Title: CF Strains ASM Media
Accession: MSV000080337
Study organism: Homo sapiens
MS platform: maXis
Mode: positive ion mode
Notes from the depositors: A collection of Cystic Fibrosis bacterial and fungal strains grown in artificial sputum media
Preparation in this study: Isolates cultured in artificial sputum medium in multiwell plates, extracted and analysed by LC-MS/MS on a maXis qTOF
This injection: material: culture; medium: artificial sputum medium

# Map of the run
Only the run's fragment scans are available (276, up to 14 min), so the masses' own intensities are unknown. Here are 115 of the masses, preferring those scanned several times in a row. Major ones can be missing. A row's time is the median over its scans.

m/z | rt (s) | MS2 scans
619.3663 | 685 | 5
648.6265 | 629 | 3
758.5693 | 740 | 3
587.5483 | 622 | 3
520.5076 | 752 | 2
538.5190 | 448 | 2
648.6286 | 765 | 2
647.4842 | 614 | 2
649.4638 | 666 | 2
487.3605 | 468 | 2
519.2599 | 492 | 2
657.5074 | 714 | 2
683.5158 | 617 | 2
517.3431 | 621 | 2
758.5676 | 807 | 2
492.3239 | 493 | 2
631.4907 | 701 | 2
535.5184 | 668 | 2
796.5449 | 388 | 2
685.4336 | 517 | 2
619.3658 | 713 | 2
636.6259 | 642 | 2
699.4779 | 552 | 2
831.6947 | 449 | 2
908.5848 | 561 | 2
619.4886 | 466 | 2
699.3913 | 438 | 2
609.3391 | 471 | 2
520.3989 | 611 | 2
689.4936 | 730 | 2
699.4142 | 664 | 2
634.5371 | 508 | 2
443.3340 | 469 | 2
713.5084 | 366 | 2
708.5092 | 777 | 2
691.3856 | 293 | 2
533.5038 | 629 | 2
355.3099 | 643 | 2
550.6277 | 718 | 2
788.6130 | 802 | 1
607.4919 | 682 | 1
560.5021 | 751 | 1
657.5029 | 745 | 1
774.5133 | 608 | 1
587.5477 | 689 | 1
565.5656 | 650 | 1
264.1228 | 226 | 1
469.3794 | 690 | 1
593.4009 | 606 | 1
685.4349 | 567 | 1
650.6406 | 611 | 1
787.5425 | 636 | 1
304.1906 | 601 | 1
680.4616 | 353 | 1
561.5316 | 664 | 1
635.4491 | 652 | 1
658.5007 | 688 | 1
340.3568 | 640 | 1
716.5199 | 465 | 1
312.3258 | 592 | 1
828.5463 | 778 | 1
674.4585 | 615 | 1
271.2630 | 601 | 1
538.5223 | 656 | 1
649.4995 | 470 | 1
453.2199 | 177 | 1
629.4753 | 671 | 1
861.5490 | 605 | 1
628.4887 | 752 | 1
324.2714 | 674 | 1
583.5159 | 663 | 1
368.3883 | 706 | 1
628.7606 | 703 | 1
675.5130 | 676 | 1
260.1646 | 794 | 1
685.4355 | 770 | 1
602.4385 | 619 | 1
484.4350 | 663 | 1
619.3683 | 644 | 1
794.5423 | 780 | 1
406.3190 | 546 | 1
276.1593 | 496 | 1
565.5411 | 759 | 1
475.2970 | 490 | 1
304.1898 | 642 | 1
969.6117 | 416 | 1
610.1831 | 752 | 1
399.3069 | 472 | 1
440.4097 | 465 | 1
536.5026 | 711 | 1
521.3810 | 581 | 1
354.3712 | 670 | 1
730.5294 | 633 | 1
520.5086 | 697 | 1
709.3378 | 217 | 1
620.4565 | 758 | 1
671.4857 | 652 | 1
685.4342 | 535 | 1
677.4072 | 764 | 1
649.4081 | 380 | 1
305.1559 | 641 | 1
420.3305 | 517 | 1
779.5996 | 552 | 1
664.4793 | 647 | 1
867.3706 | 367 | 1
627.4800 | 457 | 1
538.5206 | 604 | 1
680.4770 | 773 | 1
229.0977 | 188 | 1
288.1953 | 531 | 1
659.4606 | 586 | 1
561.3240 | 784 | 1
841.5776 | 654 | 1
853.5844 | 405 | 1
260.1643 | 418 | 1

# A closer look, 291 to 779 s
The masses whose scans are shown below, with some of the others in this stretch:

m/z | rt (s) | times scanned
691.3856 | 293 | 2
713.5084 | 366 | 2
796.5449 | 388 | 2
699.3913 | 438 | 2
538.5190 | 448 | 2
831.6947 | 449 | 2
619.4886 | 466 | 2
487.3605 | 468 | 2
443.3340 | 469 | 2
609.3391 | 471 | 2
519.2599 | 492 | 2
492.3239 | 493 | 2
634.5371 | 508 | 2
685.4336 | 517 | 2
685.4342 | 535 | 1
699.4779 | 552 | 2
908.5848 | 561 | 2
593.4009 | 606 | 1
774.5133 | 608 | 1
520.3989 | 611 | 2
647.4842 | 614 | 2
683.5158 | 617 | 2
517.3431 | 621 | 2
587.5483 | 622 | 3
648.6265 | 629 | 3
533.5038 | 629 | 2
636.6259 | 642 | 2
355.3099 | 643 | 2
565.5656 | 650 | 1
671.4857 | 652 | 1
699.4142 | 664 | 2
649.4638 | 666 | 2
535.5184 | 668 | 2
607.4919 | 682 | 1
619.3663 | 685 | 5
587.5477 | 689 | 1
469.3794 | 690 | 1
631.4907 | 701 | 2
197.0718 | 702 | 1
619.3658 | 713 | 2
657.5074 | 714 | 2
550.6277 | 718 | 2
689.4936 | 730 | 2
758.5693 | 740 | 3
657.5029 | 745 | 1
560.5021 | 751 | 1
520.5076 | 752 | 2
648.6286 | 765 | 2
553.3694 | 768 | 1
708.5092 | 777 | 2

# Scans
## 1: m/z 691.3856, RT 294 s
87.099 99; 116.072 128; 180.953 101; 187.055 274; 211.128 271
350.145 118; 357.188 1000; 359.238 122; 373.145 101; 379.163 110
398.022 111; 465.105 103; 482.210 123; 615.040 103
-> Tentative composition C42H51N4O5+.

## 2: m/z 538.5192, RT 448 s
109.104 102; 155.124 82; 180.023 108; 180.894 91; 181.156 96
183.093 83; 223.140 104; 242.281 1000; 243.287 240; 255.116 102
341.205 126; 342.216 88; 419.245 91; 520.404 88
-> Tentative composition C34H68NO3+. Some main peaks are unassigned, so the spectrum may be mixed.

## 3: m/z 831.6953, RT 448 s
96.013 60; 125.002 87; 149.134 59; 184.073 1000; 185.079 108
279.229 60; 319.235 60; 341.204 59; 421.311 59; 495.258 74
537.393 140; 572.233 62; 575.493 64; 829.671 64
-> Tentative composition C47H96N2O7P+. Confidence 0.74.
Peak formulas, by exact mass: 184.073 C5H15NO4P+; 279.229 C13H31N2O4+; 537.393 C28H58O7P+; 575.493 C32H68N2O4P+

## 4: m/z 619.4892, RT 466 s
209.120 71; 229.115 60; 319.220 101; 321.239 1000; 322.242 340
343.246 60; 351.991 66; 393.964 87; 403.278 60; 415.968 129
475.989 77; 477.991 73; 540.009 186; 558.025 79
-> Tentative composition C36H68NaO6+. This scan alone may not settle the call. Confidence 0.89.
Peak formulas, by exact mass: 321.239 C18H34NaO3+

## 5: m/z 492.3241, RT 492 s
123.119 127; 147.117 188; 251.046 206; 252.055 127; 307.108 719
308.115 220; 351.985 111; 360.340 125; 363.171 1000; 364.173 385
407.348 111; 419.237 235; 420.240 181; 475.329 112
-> Tentative composition C30H42N3O3+. This scan alone may not settle the call. Confidence 0.75.
Peak formulas, by exact mass: 147.117 C11H15+; 307.108 C18H15N2O3+; 363.171 C22H23N2O3+

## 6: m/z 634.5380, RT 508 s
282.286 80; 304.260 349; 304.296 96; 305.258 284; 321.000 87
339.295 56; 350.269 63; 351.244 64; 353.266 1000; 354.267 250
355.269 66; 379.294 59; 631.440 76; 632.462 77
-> Tentative composition C39H72NO5+. Confidence 0.57.
Peak formulas, by exact mass: 350.269 C21H36NO3+; 353.266 C21H37O4+

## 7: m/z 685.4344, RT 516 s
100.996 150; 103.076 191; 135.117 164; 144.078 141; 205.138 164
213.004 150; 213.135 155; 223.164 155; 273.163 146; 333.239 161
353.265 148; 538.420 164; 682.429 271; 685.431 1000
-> Tentative composition C42H63NaO4P+. Another ion of the same compound would help confirm this.

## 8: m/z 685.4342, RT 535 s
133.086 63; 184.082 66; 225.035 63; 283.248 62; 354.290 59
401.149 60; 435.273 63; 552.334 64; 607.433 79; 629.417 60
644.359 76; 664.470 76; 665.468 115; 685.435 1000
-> Ion formula C42H63NaO4P+; adduct and structure open. Another ion of the same compound would help confirm this.

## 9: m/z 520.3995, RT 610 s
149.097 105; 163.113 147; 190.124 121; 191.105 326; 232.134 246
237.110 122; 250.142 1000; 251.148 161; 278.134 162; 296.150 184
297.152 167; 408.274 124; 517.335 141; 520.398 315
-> Low-mass fragments fit 149.097 C10H13O+. No confident formula. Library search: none.

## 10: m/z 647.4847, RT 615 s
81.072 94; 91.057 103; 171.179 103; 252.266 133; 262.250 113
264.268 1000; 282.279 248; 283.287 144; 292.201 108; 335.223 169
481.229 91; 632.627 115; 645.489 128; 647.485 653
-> No confident formula. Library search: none.

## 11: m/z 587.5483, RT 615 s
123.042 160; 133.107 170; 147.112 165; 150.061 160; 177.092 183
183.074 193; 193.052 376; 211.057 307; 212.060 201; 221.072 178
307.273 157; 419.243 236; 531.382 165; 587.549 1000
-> Tentative composition C36H72N2NaO2+. Another ion of the same compound would help confirm this.

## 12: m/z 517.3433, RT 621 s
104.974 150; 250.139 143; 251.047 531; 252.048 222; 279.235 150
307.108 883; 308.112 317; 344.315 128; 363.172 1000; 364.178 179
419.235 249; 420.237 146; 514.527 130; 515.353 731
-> Ion formula C31H50O4P+; adduct and structure open. This scan alone may not settle the call.

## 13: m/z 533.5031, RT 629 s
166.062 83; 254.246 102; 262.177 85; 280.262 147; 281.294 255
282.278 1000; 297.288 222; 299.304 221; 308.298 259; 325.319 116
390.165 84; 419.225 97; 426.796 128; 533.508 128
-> Candidate ion formulas, none certain: C34H65N2O2+ 0.31. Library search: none.

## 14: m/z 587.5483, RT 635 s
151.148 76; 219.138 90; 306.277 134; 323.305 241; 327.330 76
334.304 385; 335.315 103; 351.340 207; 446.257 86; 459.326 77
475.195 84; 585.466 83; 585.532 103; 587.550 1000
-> Ion formula C36H72N2NaO2+; adduct and structure open. Another ion of the same compound would help confirm this.

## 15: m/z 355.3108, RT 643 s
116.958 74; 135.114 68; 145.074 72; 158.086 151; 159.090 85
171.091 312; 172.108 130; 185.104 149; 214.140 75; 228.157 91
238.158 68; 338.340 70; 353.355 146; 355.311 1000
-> Tentative composition C24H39N2+.

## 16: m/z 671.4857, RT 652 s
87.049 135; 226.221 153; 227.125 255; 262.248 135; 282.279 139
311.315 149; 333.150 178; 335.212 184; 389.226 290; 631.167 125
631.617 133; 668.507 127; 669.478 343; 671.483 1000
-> Tentative composition C39H68NaO7+. The call may need more than this one scan. Some main peaks are unassigned, so the spectrum may be mixed.

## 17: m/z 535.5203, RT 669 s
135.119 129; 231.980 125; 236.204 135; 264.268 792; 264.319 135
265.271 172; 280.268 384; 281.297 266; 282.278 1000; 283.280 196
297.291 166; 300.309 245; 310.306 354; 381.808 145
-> Tentative composition C34H67N2O2+. Some main peaks are unassigned, so the spectrum may be mixed.

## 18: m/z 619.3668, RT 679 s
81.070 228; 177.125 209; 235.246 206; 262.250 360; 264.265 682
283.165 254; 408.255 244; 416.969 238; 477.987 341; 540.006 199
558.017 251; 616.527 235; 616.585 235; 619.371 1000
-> Low-mass fragments fit 81.070 C6H9+. No confident formula. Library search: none.

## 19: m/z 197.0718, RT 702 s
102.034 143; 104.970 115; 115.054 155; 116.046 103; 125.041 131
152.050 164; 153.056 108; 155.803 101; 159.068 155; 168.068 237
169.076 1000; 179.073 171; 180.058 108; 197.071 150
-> Likely formula C12H8N2O ([M+H]+, ion C12H9N2O+). Confidence 0.81.
Structure candidates for C12H8N2O [M+H]+, most likely first: 2-Hydroxyphenanzine, Oc1ccc2nc3ccccc3nc2c1 0.17; 2-Phenazinol, O=c1ccc2nc3ccccc3[nH]c-2c1 0.08; none of these 0.75
Peak formulas, by exact mass: 102.034 C7H4N+; 115.054 C9H7+; 152.050 C11H6N+; 169.076 C11H9N2+; 197.071 precursor

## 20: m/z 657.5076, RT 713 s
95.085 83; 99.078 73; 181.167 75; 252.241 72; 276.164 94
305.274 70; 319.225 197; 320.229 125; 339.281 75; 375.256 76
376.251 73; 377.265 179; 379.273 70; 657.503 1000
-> Tentative composition C39H70NaO6+. This scan alone may not settle the call.

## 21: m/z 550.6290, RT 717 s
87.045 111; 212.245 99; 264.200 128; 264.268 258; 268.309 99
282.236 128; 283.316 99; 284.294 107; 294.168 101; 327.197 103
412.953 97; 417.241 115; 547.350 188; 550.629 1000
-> Tentative composition C38H80N+.

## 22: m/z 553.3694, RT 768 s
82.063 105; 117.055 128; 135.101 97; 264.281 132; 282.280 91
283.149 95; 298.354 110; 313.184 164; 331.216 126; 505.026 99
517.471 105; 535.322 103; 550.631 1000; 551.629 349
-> Low-mass fragments fit 135.101 C6H15O3+, 117.055 C5H9O3+. No confident formula. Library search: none.

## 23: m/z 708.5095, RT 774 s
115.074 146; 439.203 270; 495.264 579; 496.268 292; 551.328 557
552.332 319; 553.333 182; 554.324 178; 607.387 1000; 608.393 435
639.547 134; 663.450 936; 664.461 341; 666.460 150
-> Mass differences fit C3H6 to 666.460, C2H7N to 663.450. No confident formula. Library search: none.

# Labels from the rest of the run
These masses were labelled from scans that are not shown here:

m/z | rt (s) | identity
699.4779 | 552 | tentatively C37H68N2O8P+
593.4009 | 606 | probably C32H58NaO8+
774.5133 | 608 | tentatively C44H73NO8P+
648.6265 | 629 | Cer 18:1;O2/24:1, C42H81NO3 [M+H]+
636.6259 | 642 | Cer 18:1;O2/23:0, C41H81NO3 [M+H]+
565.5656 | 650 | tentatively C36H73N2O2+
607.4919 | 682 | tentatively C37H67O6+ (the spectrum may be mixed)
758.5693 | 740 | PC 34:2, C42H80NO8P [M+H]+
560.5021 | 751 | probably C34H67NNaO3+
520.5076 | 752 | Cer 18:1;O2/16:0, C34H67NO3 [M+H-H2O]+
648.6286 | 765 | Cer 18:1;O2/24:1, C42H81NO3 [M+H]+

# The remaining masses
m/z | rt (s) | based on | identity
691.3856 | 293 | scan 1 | tentatively C42H51N4O5+
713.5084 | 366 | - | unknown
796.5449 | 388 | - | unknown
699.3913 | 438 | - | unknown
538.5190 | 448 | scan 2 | tentatively C34H68NO3+ (the spectrum may be mixed)
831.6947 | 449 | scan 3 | tentatively C47H96N2O7P+
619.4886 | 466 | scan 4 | tentatively C36H68NaO6+
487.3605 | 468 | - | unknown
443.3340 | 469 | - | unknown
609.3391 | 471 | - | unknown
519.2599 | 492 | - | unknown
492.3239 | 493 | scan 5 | tentatively C30H42N3O3+
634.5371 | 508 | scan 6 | tentatively C39H72NO5+
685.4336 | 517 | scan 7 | tentatively C42H63NaO4P+
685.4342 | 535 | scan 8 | probably C42H63NaO4P+
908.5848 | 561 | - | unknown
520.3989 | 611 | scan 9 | unknown
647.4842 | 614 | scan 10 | unknown
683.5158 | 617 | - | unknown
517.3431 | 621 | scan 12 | probably C31H50O4P+
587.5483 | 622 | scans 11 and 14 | tentatively C36H72N2NaO2+
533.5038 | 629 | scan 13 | unknown
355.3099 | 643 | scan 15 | tentatively C24H39N2+
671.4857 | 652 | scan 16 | tentatively C39H68NaO7+ (the spectrum may be mixed)
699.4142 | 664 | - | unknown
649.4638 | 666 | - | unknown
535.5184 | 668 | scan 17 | tentatively C34H67N2O2+ (the spectrum may be mixed)
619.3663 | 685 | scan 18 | unknown
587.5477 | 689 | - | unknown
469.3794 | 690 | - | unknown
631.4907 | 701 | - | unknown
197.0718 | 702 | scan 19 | probably C12H8N2O [M+H]+
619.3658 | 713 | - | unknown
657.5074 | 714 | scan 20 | tentatively C39H70NaO6+
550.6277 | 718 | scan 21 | tentatively C38H80N+
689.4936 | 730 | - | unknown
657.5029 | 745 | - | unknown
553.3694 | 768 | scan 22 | unknown
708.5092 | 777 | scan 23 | unknown